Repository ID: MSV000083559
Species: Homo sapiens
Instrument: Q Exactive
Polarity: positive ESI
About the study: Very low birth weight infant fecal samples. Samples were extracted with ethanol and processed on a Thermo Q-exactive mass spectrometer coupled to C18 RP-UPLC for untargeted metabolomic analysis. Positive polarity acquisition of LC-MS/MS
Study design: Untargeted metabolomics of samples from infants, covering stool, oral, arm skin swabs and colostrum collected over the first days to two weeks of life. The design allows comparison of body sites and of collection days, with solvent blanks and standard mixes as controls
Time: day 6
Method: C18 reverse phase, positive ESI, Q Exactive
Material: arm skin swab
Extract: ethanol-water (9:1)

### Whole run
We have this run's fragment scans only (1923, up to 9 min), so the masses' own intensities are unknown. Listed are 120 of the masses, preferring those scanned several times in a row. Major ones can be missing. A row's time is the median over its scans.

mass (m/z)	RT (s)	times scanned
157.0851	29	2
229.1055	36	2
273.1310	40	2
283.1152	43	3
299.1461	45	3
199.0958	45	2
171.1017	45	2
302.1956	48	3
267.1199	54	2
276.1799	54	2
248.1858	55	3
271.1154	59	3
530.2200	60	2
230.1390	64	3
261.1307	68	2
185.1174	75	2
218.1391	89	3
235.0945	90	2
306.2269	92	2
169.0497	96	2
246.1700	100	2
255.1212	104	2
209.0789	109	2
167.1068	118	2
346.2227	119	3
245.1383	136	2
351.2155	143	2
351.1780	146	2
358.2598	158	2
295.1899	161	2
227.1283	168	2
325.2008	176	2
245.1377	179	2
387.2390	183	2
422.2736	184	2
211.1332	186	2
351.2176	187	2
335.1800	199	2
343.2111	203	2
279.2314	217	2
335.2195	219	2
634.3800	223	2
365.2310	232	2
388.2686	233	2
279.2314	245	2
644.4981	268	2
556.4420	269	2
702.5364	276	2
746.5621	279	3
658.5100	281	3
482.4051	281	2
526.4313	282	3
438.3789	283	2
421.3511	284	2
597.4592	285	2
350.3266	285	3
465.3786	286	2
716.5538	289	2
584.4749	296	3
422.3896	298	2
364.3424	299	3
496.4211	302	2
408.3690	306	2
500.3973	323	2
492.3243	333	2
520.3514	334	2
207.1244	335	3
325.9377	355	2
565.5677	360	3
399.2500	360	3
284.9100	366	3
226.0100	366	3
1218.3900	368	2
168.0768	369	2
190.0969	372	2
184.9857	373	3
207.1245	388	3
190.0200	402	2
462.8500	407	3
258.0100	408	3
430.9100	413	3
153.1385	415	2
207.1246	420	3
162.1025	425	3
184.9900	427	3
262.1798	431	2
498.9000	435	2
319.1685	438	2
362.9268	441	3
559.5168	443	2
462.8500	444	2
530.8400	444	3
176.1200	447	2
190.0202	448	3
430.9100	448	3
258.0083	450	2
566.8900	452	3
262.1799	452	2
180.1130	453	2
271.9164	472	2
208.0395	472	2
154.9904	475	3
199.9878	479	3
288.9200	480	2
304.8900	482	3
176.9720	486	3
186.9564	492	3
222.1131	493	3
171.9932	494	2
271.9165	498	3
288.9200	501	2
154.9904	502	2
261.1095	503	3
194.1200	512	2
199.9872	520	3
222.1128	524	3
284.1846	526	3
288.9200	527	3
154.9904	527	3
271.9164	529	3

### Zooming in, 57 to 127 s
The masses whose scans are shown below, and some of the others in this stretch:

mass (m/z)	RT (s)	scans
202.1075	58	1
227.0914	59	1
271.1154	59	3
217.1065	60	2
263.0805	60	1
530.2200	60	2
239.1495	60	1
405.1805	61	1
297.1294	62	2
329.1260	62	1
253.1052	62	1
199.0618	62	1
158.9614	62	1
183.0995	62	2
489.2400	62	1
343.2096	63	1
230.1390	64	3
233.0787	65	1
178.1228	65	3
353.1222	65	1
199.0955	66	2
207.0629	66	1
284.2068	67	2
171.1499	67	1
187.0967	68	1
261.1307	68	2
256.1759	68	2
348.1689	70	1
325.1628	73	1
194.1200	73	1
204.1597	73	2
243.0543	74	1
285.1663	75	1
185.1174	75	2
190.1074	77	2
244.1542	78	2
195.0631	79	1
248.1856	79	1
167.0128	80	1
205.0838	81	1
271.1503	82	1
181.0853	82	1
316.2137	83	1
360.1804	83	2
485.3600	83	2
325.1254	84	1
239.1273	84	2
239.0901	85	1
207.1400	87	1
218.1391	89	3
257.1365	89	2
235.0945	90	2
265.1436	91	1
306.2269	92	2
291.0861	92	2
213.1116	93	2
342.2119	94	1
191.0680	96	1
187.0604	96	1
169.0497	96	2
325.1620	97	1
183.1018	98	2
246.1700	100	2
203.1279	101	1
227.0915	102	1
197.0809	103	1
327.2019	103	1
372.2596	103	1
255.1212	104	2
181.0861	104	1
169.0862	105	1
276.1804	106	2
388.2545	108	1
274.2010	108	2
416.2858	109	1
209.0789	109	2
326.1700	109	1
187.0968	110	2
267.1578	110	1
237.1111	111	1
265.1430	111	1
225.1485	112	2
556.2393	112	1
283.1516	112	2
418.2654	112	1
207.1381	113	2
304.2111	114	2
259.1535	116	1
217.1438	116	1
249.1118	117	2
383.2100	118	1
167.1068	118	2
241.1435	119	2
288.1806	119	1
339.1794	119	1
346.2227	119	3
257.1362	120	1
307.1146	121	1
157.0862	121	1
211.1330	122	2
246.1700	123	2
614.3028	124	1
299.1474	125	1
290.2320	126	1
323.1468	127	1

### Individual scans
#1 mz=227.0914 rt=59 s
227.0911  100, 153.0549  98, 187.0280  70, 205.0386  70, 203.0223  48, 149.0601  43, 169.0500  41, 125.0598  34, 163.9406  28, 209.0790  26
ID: C11H15O5+; most likely C11H14O5 as [M+H]+. No structure assigned. Confidence 0.93.
Peak assignments: m/z 227.0911 C11H15O5+ (precursor); m/z 169.0500 C8H9O4+ (C3H6O lost); m/z 153.0549 C8H9O3+ (C3H6O2 lost); m/z 149.0601 C9H9O2+ (C2H6O3 lost); m/z 125.0598 C7H9O2+ (C4H6O3 lost)
Candidates for C11H14O5 [M+H]+, with the chance of each: 2,6-dimethoxy-1-acetonylquinol, COC1=CC(=O)C=C(OC)C1(O)CC(C)=O (18%); (2'-oxodelitpyrone A, CCC(=O)C(O)c1c(OC)cc(=O)oc1C (6%); not listed (76%)

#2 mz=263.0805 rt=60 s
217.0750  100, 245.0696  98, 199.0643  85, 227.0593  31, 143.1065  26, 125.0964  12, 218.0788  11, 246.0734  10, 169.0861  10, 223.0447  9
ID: Tentative formulas, best first: C9H21KO4P+, score 0.72; C8H15N4O4S+, score 0.12; C10H16ClN2O4+, score 0.11. If right, neutral C9H21O4P, [M+K]+. Assuming C9H21KO4P+: fragments: 245.0696 C9H19KO3P+, 125.0964 C8H13O+. Neutral losses: H2O to 245.0696, 2 H2O to 227.0593, CH2O2 to 217.0750, CH2O2 + H2O to 199.0643.

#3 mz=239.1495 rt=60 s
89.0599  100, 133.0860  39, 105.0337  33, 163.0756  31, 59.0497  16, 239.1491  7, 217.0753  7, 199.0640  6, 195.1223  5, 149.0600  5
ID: Composition C10H23O6+; not identified further. Possibly formed in the source. Confidence 1.00.
Peak assignments: m/z 239.1491 C10H23O6+ (precursor); m/z 195.1223 C8H19O5+ (C2H4O lost); m/z 133.0860 C6H13O3+ (C4H10O3 lost); m/z 105.0337 C7H5O+; m/z 89.0599 C4H9O2+ (C6H14O4 lost); m/z 59.0497 C3H7O+ (C7H16O5 lost)

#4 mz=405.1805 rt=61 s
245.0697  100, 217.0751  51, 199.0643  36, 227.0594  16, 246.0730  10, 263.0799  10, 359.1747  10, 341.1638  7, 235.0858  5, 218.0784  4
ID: Tentative formulas, best first: C16H29N4O6S+, score 0.18.

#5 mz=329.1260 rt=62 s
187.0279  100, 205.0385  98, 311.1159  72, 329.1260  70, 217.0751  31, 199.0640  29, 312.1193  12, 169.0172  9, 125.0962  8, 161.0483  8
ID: Tentative formulas, best first: C14H22N2O5P+, score 0.18. Neutral losses: H2O to 311.1159.

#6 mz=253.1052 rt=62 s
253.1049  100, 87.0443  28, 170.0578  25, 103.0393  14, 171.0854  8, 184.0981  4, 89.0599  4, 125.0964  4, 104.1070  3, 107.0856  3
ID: Best ion formula, uncertain: C11H18NaO5+. Confidence 0.61.
Peak assignments: m/z 253.1049 C11H18NaO5+ (precursor); m/z 170.0578 C8H10O4+•; m/z 125.0964 C8H13O+ (C3H5NaO4 lost); m/z 107.0856 C8H11+ (C3H7NaO5 lost); m/z 103.0393 C4H7O3+ (C7H11NaO2 lost); m/z 89.0599 C4H9O2+ (C7H9NaO3 lost); m/z 87.0443 C4H7O2+ (C7H11NaO3 lost)

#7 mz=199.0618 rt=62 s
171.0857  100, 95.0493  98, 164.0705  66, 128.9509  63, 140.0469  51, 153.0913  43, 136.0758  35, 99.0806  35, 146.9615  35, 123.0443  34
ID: By mass alone: 123.0443 C7H7O2+, 95.0493 C6H7O+.

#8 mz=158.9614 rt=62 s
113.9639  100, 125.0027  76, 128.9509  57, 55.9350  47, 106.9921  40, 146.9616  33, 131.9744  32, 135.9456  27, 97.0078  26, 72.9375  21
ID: Reads as salt cluster ion. Confidence 0.80.

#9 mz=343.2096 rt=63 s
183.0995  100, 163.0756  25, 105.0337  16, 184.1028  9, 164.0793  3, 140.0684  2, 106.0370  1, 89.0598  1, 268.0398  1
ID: Composition C16H32NaO6+; not identified further. Confidence 0.97.
Peak assignments: m/z 183.0995 C8H16NaO3+ (C8H16O3 lost); m/z 163.0756 C10H11O2+; m/z 105.0337 C7H5O+

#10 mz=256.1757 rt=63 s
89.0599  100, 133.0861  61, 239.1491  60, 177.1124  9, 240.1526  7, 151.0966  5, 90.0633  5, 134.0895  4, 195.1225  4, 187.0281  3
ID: C10H22O6, seen as [M+NH4]+; assigned to pentaethylene glycol, OCCOCCOCCOCCOCCO. Confidence 0.90.
Peak assignments: m/z 239.1491 C10H23O6+ (NH3 lost); m/z 177.1124 C8H17O4+ (piece *CCOCCOCCOCCO); m/z 151.0966 C6H15O4+ (piece *OCCOCCOCCO); m/z 133.0861 C6H13O3+ (piece *CCOCCOCCO); m/z 89.0599 C4H9O2+ (piece *CCOCCO)
Candidates for C10H22O6 [M+NH4]+, with the chance of each: pentaethylene glycol, OCCOCCOCCOCCOCCO (90%); not listed (10%)

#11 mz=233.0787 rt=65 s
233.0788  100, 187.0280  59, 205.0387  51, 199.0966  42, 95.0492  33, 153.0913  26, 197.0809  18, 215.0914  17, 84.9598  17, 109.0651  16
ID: Best ion formula, uncertain: C11H14NaO4+. This scan alone may not settle the call.

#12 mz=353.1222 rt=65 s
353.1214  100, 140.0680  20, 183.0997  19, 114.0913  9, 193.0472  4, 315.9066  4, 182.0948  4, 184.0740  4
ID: C15H22NaO8+; most likely C15H22O8 as [M+Na]+. No structure assigned.

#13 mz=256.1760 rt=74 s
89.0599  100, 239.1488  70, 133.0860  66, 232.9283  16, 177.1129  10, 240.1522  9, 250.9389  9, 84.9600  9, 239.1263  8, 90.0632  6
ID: Tentatively pentaethylene glycol, OCCOCCOCCOCCOCCO (C10H22O6, [M+NH4]+). Confidence 0.64.
Peak assignments: m/z 239.1488 C10H23O6+ (NH3 lost); m/z 177.1129 C8H17O4+; m/z 133.0860 C6H13O3+; m/z 89.0599 C4H9O2+
Candidates for C10H22O6 [M+NH4]+, with the chance of each: pentaethylene glycol, OCCOCCOCCOCCOCCO (64%); not listed (36%)

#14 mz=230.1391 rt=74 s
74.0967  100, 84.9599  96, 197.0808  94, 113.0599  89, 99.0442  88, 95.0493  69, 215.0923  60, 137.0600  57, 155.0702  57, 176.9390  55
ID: Best ion formula, uncertain: C11H20NO4+. Confidence 0.61.
Peak assignments: m/z 155.0702 C8H11O3+ (C3H9NO lost); m/z 137.0600 C8H9O2+; m/z 113.0599 C6H9O2+ (C5H11NO2 lost); m/z 99.0442 C5H7O2+ (C6H13NO2 lost); m/z 95.0493 C6H7O+ (C5H13NO3 lost); m/z 74.0967 C4H12N+ (C7H8O4 lost)

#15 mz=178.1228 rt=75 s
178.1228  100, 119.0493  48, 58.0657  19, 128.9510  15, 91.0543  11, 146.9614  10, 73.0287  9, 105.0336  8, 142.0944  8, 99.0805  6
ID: C11H16NO+; most likely C11H16NO as [M]+. No structure assigned. Confidence 0.80.
Peak assignments: m/z 178.1228 C11H16NO+ (precursor); m/z 119.0493 C8H7O+ (C3H9N lost); m/z 105.0336 C7H5O+ (C4H11N lost); m/z 99.0805 C6H11O+ (C5H5N lost); m/z 91.0543 C7H7+ (C4H9NO lost); m/z 58.0657 C3H8N+ (C8H8O lost)
Candidates for C11H16NO [M]+, with the chance of each: trimethyl(phenacyl)azanium, C[N+](C)(C)CC(=O)c1ccccc1 (50%); not listed (50%)

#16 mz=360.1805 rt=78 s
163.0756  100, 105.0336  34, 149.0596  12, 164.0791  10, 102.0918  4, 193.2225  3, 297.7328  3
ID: Tentatively Di(propylene glycol) dibenzoate, CC(COCC(C)OC(=O)c1ccccc1)OC(=O)c1ccccc1 (C20H22O5, [M+NH4]+). Confidence 0.62. Likely class: Benzene and substituted derivatives.
Peak assignments: m/z 163.0756 C10H11O2+ (C10H15NO3 lost); m/z 149.0596 C9H9O2+; m/z 105.0336 C7H5O+
Candidates for C20H22O5 [M+NH4]+, with the chance of each: Di(propylene glycol) dibenzoate, CC(COCC(C)OC(=O)c1ccccc1)OC(=O)c1ccccc1 (62%); 2-(2-benzoyloxypropoxy)propyl benzoate, CC(COC(=O)c1ccccc1)OCC(C)OC(=O)c1ccccc1 (14%); 2-(1-benzoyloxypropan-2-yloxy)propyl benzoate, CC(COC(=O)c1ccccc1)OC(C)COC(=O)c1ccccc1 (6%); 3-(3-benzoyloxypropoxy)propyl benzoate, O=C(OCCCOCCCOC(=O)c1ccccc1)c1ccccc1 (4%); not listed (14%)

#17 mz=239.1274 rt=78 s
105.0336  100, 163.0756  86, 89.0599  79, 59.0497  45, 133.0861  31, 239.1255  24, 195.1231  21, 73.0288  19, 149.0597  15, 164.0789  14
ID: C13H19O4+; most likely C13H18O4 as [M+H]+. No structure assigned. This scan alone may not settle the call. Confidence 0.83.
Peak assignments: m/z 239.1255 C13H19O4+ (precursor); m/z 163.0756 C10H11O2+ (C3H8O2 lost); m/z 149.0597 C9H9O2+ (C4H10O2 lost); m/z 133.0861 C6H13O3+ (C7H6O lost); m/z 105.0336 C7H5O+ (C6H14O3 lost); m/z 89.0599 C4H9O2+ (C9H10O2 lost); m/z 73.0288 C3H5O2+ (C10H14O2 lost); m/z 59.0497 C3H7O+ (C10H12O3 lost)

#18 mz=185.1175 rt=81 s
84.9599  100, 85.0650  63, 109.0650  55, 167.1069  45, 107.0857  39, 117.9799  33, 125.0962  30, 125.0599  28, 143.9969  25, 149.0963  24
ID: C10H17O3+; most likely C10H16O3 as [M+H]+. No structure assigned. Confidence 0.84.
Peak assignments: m/z 167.1069 C10H15O2+ (H2O lost); m/z 149.0963 C10H13O+ (2 H2O lost); m/z 125.0962 C8H13O+ (C2H4O2 lost); m/z 125.0599 C7H9O2+ (C3H8O lost); m/z 109.0650 C7H9O+ (C3H8O2 lost); m/z 107.0857 C8H11+ (C2H6O3 lost); m/z 85.0650 C5H9O+ (C5H8O2 lost)

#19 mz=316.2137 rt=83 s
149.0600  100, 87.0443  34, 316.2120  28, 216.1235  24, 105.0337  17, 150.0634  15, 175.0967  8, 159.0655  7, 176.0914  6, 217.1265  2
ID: C16H30NO5+; most likely C16H29NO5 as [M+H]+. No structure assigned. This scan alone may not settle the call. Confidence 0.80.
Peak assignments: m/z 316.2120 C16H30NO5+ (precursor); m/z 216.1235 C10H18NO4+ (C6H12O lost); m/z 176.0914 C7H14NO4+ (C9H16O lost); m/z 175.0967 C8H15O4+ (C8H15NO lost); m/z 159.0655 C7H11O4+ (C9H19NO lost); m/z 149.0600 C9H9O2+; m/z 105.0337 C7H5O+; m/z 87.0443 C4H7O2+
Candidates for C16H29NO5 [M+H]+, with the chance of each: COC(=O)CCC(=O)OCCN1C(C)(C)CC(O)CC1(C)C (35%); C=C(CC(=O)OC)OOCCN1C(C)(C)CC(O)CC1(C)C (4%); not listed (61%)

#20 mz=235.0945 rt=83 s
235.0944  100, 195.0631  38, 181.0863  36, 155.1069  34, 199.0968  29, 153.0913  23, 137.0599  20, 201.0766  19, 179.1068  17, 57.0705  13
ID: C11H16NaO4+; most likely C11H16O4 as [M+Na]+. No structure assigned. This scan alone may not settle the call. Confidence 0.86.
Peak assignments: m/z 235.0944 C11H16NaO4+ (precursor); m/z 199.0968 C10H15O4+ (CHNa lost); m/z 195.0631 C8H12NaO4+ (C3H4 lost); m/z 181.0863 C10H13O3+ (CH3NaO lost); m/z 155.1069 C9H15O2+ (C2HNaO2 lost); m/z 153.0913 C9H13O2+ (C2H3NaO2 lost); m/z 137.0599 C8H9O2+ (C3H7NaO2 lost); m/z 57.0705 C4H9+ (C7H7NaO4 lost)

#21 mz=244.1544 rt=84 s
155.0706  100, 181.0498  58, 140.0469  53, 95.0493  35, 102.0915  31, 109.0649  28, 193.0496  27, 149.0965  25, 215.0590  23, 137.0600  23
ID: Best ion formula, uncertain: C12H22NO4+. Confidence 0.81.
Peak assignments: m/z 155.0706 C8H11O3+ (C4H11NO lost); m/z 149.0965 C10H13O+; m/z 140.0469 C7H8O3+•; m/z 109.0649 C7H9O+ (C5H13NO3 lost); m/z 95.0493 C6H7O+ (C6H15NO3 lost)

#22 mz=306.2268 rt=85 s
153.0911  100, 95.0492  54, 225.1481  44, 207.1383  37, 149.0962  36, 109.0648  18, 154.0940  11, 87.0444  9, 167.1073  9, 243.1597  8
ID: Best ion formula, uncertain: C15H32NO5+. Confidence 0.69.
Peak assignments: m/z 243.1597 C13H23O4+; m/z 225.1481 C13H21O3+; m/z 207.1383 C13H19O2+; m/z 167.1073 C10H15O2+; m/z 153.0911 C9H13O2+; m/z 149.0962 C10H13O+; m/z 109.0648 C7H9O+; m/z 95.0492 C6H7O+; m/z 87.0444 C4H7O2+

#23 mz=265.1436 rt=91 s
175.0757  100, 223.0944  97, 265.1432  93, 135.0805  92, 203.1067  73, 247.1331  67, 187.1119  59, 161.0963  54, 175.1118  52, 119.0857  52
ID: C15H21O4+; most likely C15H20O4 as [M+H]+. No structure assigned. Confidence 0.83.
Peak assignments: m/z 265.1432 C15H21O4+ (precursor); m/z 247.1331 C15H19O3+ (H2O lost); m/z 203.1067 C13H15O2+ (C2H6O2 lost); m/z 187.1119 C13H15O+ (C2H6O3 lost); m/z 175.1118 C12H15O+ (C3H6O3 lost); m/z 175.0757 C11H11O2+ (C4H10O2 lost); m/z 161.0963 C11H13O+ (C4H8O3 lost); m/z 135.0805 C9H11O+ (C6H10O3 lost); m/z 119.0857 C9H11+ (C6H10O4 lost)

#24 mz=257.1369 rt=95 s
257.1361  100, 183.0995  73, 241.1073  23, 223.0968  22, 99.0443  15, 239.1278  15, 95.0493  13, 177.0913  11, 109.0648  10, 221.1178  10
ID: By mass alone: 99.0443 C5H7O2+, 95.0493 C6H7O+.

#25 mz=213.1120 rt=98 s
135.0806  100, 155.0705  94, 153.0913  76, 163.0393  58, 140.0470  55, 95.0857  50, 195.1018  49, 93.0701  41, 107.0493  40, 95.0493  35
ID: Composition C11H17O4+; not identified further. This scan alone may not settle the call. Confidence 0.98.
Peak assignments: m/z 195.1018 C11H15O3+ (H2O lost); m/z 155.0705 C8H11O3+ (C3H6O lost); m/z 153.0913 C9H13O2+ (C2H4O2 lost); m/z 140.0470 C7H8O3+•; m/z 135.0806 C9H11O+ (C2H6O3 lost); m/z 107.0493 C7H7O+ (C4H10O3 lost); m/z 95.0857 C7H11+ (C4H6O4 lost); m/z 95.0493 C6H7O+ (C5H10O3 lost); m/z 93.0701 C7H9+ (C4H8O4 lost)

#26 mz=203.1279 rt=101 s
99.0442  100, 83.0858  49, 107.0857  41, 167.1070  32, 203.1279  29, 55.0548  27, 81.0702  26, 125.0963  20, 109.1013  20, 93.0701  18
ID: Composition C10H19O4+; not identified further. Confidence 1.00.
Peak assignments: m/z 203.1279 C10H19O4+ (precursor); m/z 167.1070 C10H15O2+ (2 H2O lost); m/z 125.0963 C8H13O+ (C2H6O3 lost); m/z 109.1013 C8H13+ (C2H6O4 lost); m/z 107.0857 C8H11+; m/z 99.0442 C5H7O2+ (C5H12O2 lost); m/z 93.0701 C7H9+; m/z 83.0858 C6H11+ (C4H8O4 lost); m/z 81.0702 C6H9+ (C4H10O4 lost); m/z 55.0548 C4H7+ (C6H12O4 lost)

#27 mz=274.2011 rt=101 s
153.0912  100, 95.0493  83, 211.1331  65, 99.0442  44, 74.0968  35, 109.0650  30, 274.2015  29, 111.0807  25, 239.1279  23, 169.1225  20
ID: Composition C14H28NO4+; not identified further. This scan alone may not settle the call. Confidence 0.95.
Peak assignments: m/z 274.2015 C14H28NO4+ (precursor); m/z 211.1331 C12H19O3+; m/z 169.1225 C10H17O2+ (C4H11NO2 lost); m/z 111.0807 C7H11O+ (C7H17NO3 lost); m/z 109.0650 C7H9O+; m/z 99.0442 C5H7O2+ (C9H21NO2 lost); m/z 95.0493 C6H7O+

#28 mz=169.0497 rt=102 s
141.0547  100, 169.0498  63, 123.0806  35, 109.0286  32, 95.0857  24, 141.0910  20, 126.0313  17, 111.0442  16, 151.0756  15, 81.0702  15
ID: C8H9O4+; most likely C8H8O4 as [M+H]+. No structure assigned. Confidence 0.97.
Peak assignments: m/z 169.0498 C8H9O4+ (precursor); m/z 141.0547 C7H9O3+ (CO lost); m/z 126.0313 C6H6O3+•; m/z 111.0442 C6H7O2+ (C2H2O2 lost); m/z 109.0286 C6H5O2+ (C2H4O2 lost); m/z 81.0702 C6H9+ (C2O4 lost)
Candidates for C8H8O4 [M+H]+, with the chance of each: 2,6-Dimethoxyquinone, COC1=CC(=O)C=C(OC)C1=O (18%); 2,5-Dimethoxy-1,4-benzoquinone, COC1=CC(=O)C(OC)=CC1=O (14%); 4,5-dimethoxycyclohexa-3,5-diene-1,2-dione, COC1=CC(=O)C(=O)C=C1OC (5%); 3,5-dimethoxycyclohexa-3,5-diene-1,2-dione, COC1=CC(=O)C(=O)C(OC)=C1 (4%); not listed (59%)

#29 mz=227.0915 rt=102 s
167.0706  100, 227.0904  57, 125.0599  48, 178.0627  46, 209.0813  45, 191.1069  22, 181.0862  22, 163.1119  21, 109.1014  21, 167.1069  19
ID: C11H15O5+; most likely C11H14O5 as [M+H]+. No structure assigned. Confidence 0.83.
Peak assignments: m/z 227.0904 C11H15O5+ (precursor); m/z 209.0813 C11H13O4+ (H2O lost); m/z 181.0862 C10H13O3+ (CH2O2 lost); m/z 178.0627 C10H10O3+•; m/z 167.0706 C9H11O3+ (C2H4O2 lost); m/z 125.0599 C7H9O2+ (C4H6O3 lost); m/z 109.1014 C8H13+ (C3H2O5 lost)

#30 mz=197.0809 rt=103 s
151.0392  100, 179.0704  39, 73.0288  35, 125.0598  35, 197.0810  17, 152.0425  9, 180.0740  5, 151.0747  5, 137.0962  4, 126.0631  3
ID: Composition C10H13O4+; not identified further. Confidence 1.00.
Peak assignments: m/z 197.0810 C10H13O4+ (precursor); m/z 179.0704 C10H11O3+ (H2O lost); m/z 151.0747 C9H11O2+ (CH2O2 lost); m/z 151.0392 C8H7O3+ (C2H6O lost); m/z 125.0598 C7H9O2+ (C3H4O2 lost); m/z 73.0288 C3H5O2+ (C7H8O2 lost)

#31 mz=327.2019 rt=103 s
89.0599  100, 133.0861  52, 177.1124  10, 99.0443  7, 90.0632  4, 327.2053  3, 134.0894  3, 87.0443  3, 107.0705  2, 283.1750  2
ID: C14H30O8, seen as [M+H]+; assigned to heptaethylene glycol, OCCOCCOCCOCCOCCOCCOCCO. Confidence 0.95.
Peak assignments: m/z 327.2053 C14H31O8+ (precursor); m/z 177.1124 C8H17O4+ (piece *CCOCCOCCOCCO); m/z 133.0861 C6H13O3+ (piece *CCOCCOCCO); m/z 99.0443 C5H7O2+; m/z 89.0599 C4H9O2+ (piece *CCOCCO)
Candidates for C14H30O8 [M+H]+, with the chance of each: heptaethylene glycol, OCCOCCOCCOCCOCCOCCOCCO (95%); not listed (5%)

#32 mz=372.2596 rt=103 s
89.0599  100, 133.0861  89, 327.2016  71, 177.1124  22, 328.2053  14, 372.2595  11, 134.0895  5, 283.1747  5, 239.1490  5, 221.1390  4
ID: C16H38NO8+; most likely C16H34O8 as [M+NH4]+. No structure assigned. Confidence 0.94.
Peak assignments: m/z 372.2595 C16H38NO8+ (precursor); m/z 327.2016 C14H31O8+ (C2H7N lost); m/z 283.1747 C12H27O7+ (C4H11NO lost); m/z 239.1490 C10H23O6+ (C6H15NO2 lost); m/z 177.1124 C8H17O4+; m/z 133.0861 C6H13O3+; m/z 89.0599 C4H9O2+
Candidates for C16H34O8 [M+NH4]+, with the chance of each: CCOCCOCCOCCOCCOCCOCCOCCO (20%); not listed (80%)

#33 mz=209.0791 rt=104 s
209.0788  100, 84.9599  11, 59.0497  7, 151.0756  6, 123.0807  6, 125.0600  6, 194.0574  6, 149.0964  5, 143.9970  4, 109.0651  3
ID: Best ion formula, uncertain: C9H14NaO4+. This scan alone may not settle the call. Confidence 0.73.
Peak assignments: m/z 209.0788 C9H14NaO4+ (precursor); m/z 151.0756 C9H11O2+; m/z 125.0600 C7H9O2+ (C2H5NaO2 lost); m/z 123.0807 C8H11O+ (CH3NaO3 lost); m/z 109.0651 C7H9O+ (C2H5NaO3 lost); m/z 59.0497 C3H7O+ (C6H7NaO3 lost)

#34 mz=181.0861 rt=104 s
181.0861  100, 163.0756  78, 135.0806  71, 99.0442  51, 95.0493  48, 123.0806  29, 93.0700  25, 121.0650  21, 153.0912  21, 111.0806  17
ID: Composition C10H13O3+; not identified further. Confidence 1.00.
Peak assignments: m/z 181.0861 C10H13O3+ (precursor); m/z 163.0756 C10H11O2+ (H2O lost); m/z 153.0912 C9H13O2+ (CO lost); m/z 135.0806 C9H11O+ (CH2O2 lost); m/z 123.0806 C8H11O+ (C2H2O2 lost); m/z 121.0650 C8H9O+ (C2H4O2 lost); m/z 111.0806 C7H11O+ (C3H2O2 lost); m/z 99.0442 C5H7O2+ (C5H6O lost); m/z 95.0493 C6H7O+ (C4H6O2 lost); m/z 93.0700 C7H9+ (C3H4O3 lost)

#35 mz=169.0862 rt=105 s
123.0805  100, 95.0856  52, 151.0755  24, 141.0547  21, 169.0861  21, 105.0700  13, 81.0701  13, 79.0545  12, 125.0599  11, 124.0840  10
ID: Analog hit: Terrein | CCCC1CC(=O)C(=O)C1=O | [M+H]+ | delta +14.0157 | +CH2. (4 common, 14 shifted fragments) Likely C9H12O3, observed as [M+H]+. The link is tentative.
Peak assignments: m/z 169.0861 C9H13O3+ (precursor); m/z 151.0755 C9H11O2+ (H2O lost); m/z 125.0599 C7H9O2+ (C2H4O lost); m/z 123.0805 C8H11O+ (CH2O2 lost); m/z 105.0700 C8H9+ (CH2O2 + H2O lost); m/z 95.0856 C7H11+ (C2H2O3 lost); m/z 81.0701 C6H9+ (C3H4O3 lost); m/z 79.0545 C6H7+ (C3H6O3 lost)

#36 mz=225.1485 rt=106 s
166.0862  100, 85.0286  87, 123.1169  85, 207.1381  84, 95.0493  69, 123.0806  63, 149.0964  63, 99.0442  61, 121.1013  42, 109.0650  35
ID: C13H21O3+; most likely C13H20O3 as [M+H]+. No structure assigned. Confidence 0.93.
Peak assignments: m/z 207.1381 C13H19O2+ (H2O lost); m/z 149.0964 C10H13O+ (C3H8O2 lost); m/z 123.1169 C9H15+ (C4H6O3 lost); m/z 123.0806 C8H11O+ (C5H10O2 lost); m/z 121.1013 C9H13+ (C4H8O3 lost); m/z 109.0650 C7H9O+ (C6H12O2 lost); m/z 99.0442 C5H7O2+ (C8H14O lost); m/z 95.0493 C6H7O+ (C7H14O2 lost); m/z 85.0286 C4H5O2+ (C9H16O lost)

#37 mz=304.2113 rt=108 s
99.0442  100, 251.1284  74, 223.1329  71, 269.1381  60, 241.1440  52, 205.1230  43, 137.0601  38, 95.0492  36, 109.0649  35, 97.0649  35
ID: Best ion formula, uncertain: C15H30NO5+. This ion alone may not settle the call. Confidence 0.66.
Peak assignments: m/z 241.1440 C13H21O4+; m/z 223.1329 C13H19O3+; m/z 205.1230 C13H17O2+; m/z 137.0601 C8H9O2+; m/z 109.0649 C7H9O+; m/z 99.0442 C5H7O2+; m/z 97.0649 C6H9O+; m/z 95.0492 C6H7O+

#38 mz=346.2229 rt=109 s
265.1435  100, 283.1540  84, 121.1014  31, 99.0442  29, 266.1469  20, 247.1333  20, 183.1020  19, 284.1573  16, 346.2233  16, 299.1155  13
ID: Best ion formula, uncertain: C17H32NO6+. Confidence 0.59.
Peak assignments: m/z 346.2233 C17H32NO6+ (precursor); m/z 283.1540 C15H23O5+; m/z 265.1435 C15H21O4+; m/z 247.1333 C15H19O3+; m/z 183.1020 C10H15O3+ (C7H17NO3 lost); m/z 121.1014 C9H13+; m/z 99.0442 C5H7O2+

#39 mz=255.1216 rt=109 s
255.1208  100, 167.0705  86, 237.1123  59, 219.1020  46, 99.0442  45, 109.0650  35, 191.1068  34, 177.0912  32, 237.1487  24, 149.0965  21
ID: Tentative formulas, best first: C13H19O5+, score 0.87. If right, neutral C13H18O5, [M+H]+. Assuming C13H19O5+: fragment formulas: 237.1123 C13H17O4+, 219.1020 C13H15O3+, 191.1068 C12H15O2+, 177.0912 C11H13O2+, 167.0705 C9H11O3+, 149.0965 C10H13O+, 109.0650 C7H9O+, 99.0442 C5H7O2+. Neutral losses: H2O to 237.1123, CH2O2 + H2O to 191.1068.

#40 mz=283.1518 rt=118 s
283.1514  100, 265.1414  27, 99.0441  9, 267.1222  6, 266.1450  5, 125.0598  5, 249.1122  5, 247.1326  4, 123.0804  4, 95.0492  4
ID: C13H24NaO5+; most likely C13H24O5 as [M+Na]+. No structure assigned. Confidence 0.79.
Peak assignments: m/z 283.1514 C13H24NaO5+ (precursor); m/z 265.1414 C13H22NaO4+ (H2O lost); m/z 125.0598 C7H9O2+; m/z 123.0804 C8H11O+; m/z 99.0441 C5H7O2+ (C8H17NaO3 lost); m/z 95.0492 C6H7O+

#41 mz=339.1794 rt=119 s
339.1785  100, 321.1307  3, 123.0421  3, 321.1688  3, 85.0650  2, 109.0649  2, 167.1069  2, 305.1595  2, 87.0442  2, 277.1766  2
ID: Best ion formula, uncertain: C18H27O6+. This scan alone may not settle the call. Confidence 0.77.
Peak assignments: m/z 339.1785 C18H27O6+ (precursor); m/z 321.1688 C18H25O5+ (H2O lost); m/z 167.1069 C10H15O2+ (C8H12O4 lost); m/z 109.0649 C7H9O+; m/z 87.0442 C4H7O2+; m/z 85.0650 C5H9O+

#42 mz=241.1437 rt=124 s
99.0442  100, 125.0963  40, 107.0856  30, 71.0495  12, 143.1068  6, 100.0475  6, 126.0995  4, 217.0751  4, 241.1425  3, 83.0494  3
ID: C13H21O4+; most likely C13H20O4 as [M+H]+. No structure assigned. Confidence 0.85.
Peak assignments: m/z 241.1425 C13H21O4+ (precursor); m/z 143.1068 C8H15O2+ (C5H6O2 lost); m/z 125.0963 C8H13O+ (C5H8O3 lost); m/z 107.0856 C8H11+ (C5H10O4 lost); m/z 99.0442 C5H7O2+ (C8H14O2 lost); m/z 71.0495 C4H7O+ (C9H14O3 lost)
Candidates for C13H20O4 [M+H]+, with the chance of each: 6,6-dimethylundecane-2,5,7,10-tetrone, CC(=O)CCC(=O)C(C)(C)C(=O)CCC(C)=O (in silico) (13%); tridecane-2,5,9,12-tetrone, CC(=O)CCC(=O)CCCC(=O)CCC(C)=O (8%); CC12CCC3(OO1)C(C)(C)CCC(=O)C3(C)O2 (3%); not listed (76%)

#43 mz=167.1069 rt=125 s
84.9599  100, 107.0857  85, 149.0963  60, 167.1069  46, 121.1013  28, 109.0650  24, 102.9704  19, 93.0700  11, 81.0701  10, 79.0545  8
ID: Composition C10H15O2+; not identified further. Confidence 1.00.
Peak assignments: m/z 167.1069 C10H15O2+ (precursor); m/z 149.0963 C10H13O+ (H2O lost); m/z 121.1013 C9H13+ (CH2O2 lost); m/z 109.0650 C7H9O+ (C3H6O lost); m/z 107.0857 C8H11+ (C2H4O2 lost); m/z 93.0700 C7H9+ (C3H6O2 lost); m/z 81.0701 C6H9+ (C4H6O2 lost); m/z 79.0545 C6H7+ (C4H8O2 lost)

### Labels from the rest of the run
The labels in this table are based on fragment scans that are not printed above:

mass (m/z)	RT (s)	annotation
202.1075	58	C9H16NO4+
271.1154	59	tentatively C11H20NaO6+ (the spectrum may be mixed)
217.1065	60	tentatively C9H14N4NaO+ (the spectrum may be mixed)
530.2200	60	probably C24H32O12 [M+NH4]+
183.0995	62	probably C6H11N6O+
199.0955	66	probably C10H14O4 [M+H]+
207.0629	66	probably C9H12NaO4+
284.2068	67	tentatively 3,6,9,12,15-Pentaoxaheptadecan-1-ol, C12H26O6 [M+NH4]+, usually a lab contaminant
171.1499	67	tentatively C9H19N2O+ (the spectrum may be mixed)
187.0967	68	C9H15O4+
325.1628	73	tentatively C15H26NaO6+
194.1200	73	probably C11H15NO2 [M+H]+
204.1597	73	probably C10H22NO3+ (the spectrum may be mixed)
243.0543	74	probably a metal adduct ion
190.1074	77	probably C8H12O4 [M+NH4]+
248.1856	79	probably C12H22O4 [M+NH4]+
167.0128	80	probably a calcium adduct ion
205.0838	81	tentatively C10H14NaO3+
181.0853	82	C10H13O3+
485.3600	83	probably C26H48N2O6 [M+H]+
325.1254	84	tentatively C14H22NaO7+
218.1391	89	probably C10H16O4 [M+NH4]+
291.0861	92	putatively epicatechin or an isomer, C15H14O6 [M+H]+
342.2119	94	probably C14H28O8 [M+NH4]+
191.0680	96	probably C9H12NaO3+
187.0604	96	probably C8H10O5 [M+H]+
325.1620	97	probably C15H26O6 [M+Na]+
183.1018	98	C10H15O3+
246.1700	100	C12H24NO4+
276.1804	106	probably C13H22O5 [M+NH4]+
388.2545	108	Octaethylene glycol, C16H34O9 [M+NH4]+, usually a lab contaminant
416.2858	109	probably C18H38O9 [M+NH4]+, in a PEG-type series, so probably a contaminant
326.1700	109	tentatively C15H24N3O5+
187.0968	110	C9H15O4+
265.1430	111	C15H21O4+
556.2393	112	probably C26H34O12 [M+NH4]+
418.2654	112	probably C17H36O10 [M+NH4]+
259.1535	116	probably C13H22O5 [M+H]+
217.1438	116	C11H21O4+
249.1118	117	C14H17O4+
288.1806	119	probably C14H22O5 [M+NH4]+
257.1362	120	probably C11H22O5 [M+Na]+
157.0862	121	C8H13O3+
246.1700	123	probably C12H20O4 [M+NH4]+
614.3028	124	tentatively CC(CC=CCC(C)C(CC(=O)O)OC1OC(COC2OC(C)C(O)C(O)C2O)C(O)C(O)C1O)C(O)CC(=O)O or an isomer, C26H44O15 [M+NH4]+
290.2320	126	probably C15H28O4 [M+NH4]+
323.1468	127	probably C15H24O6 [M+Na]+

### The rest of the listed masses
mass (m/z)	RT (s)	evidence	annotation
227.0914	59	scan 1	probably C11H14O5 [M+H]+
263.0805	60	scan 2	unknown
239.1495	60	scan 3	C10H23O6+
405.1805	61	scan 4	unknown
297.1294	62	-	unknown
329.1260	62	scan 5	unknown
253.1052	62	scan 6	tentatively C11H18NaO5+
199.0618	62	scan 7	unknown
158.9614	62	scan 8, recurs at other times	probably a salt cluster ion (perhaps background, or a peak's tail)
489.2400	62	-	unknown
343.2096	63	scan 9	C16H32NaO6+
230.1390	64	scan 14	tentatively C11H20NO4+
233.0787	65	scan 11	tentatively C11H14NaO4+
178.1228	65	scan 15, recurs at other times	probably C11H16NO [M]+ (perhaps background, or a peak's tail)
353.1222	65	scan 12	probably C15H22O8 [M+Na]+
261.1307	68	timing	probably [M+Na]+ of the molecule that gives 256.1759 (pentaethylene glycol), usually a lab contaminant
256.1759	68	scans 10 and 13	pentaethylene glycol, C10H22O6 [M+NH4]+, usually a lab contaminant
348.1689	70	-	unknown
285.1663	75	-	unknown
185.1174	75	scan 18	probably C10H16O3 [M+H]+
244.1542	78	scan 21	tentatively C12H22NO4+
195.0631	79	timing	probably [M+Na]+ of the molecule that gives 190.1074 (C8H12O4)
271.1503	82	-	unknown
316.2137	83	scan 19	probably C16H29NO5 [M+H]+
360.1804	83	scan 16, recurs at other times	tentatively Di(propylene glycol) dibenzoate, C20H22O5 [M+NH4]+, usually a lab contaminant (perhaps background, or a peak's tail)
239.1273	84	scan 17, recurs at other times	probably C13H18O4 [M+H]+ (perhaps background, or a peak's tail)
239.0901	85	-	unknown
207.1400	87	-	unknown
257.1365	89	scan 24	unknown
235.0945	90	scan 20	probably C11H16O4 [M+Na]+
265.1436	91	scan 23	probably C15H20O4 [M+H]+
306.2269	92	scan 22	tentatively C15H32NO5+
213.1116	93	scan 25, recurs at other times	probably C11H17O4+ (perhaps background, or a peak's tail)
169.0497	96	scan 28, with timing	probably [M+H-H2O]+ of the molecule that gives 187.0604 (C8H10O5)
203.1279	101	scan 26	C10H19O4+
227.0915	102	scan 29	probably C11H14O5 [M+H]+
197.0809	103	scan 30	C10H13O4+
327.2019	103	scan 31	heptaethylene glycol, C14H30O8 [M+H]+, usually a lab contaminant
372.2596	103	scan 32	probably C16H34O8 [M+NH4]+, in a PEG-type series, so probably a contaminant
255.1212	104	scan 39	unknown
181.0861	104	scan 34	C10H13O3+
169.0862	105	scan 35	probably C9H12O3 [M+H]+
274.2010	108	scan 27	probably C14H28NO4+
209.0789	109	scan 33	tentatively C9H14NaO4+
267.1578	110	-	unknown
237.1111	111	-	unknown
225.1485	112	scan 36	probably C13H20O3 [M+H]+
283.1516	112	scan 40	probably C13H24O5 [M+Na]+
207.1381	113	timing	probably [M+H-H2O]+ of the molecule that gives 225.1485 (C13H20O3)
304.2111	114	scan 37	tentatively C15H30NO5+
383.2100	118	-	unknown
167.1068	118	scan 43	C10H15O2+
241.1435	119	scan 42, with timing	probably [M+H-H2O]+ of the molecule that gives 259.1535 (C13H22O5)
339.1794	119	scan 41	tentatively C18H27O6+
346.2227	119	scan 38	tentatively C17H32NO6+
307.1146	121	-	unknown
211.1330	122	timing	probably [M+H-H2O]+ of the molecule that gives 246.1700 (C12H20O4)
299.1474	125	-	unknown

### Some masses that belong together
- At 68 s, 2 masses probably come from one molecule, pentaethylene glycol (C10H22O6), usually a lab contaminant: 256.1759 [M+NH4]+ and 261.1307 [M+Na]+.
- At 77 s, 2 masses probably come from one molecule, C8H12O4: 190.1074 [M+NH4]+ and 195.0631 [M+Na]+.
- At 96 s, 2 masses probably come from one molecule, C8H10O5: 187.0604 [M+H]+ and 169.0497 [M+H-H2O]+.
- At 112 s, 2 masses probably come from one molecule, C13H20O3: 225.1485 [M+H]+ and 207.1381 [M+H-H2O]+.
- At 116 s, 2 masses probably come from one molecule, C13H22O5: 259.1535 [M+H]+ and 241.1435 [M+H-H2O]+.
- At 123 s, 2 masses probably come from one molecule, C12H20O4: 246.1700 [M+NH4]+ and 211.1330 [M+H-H2O]+.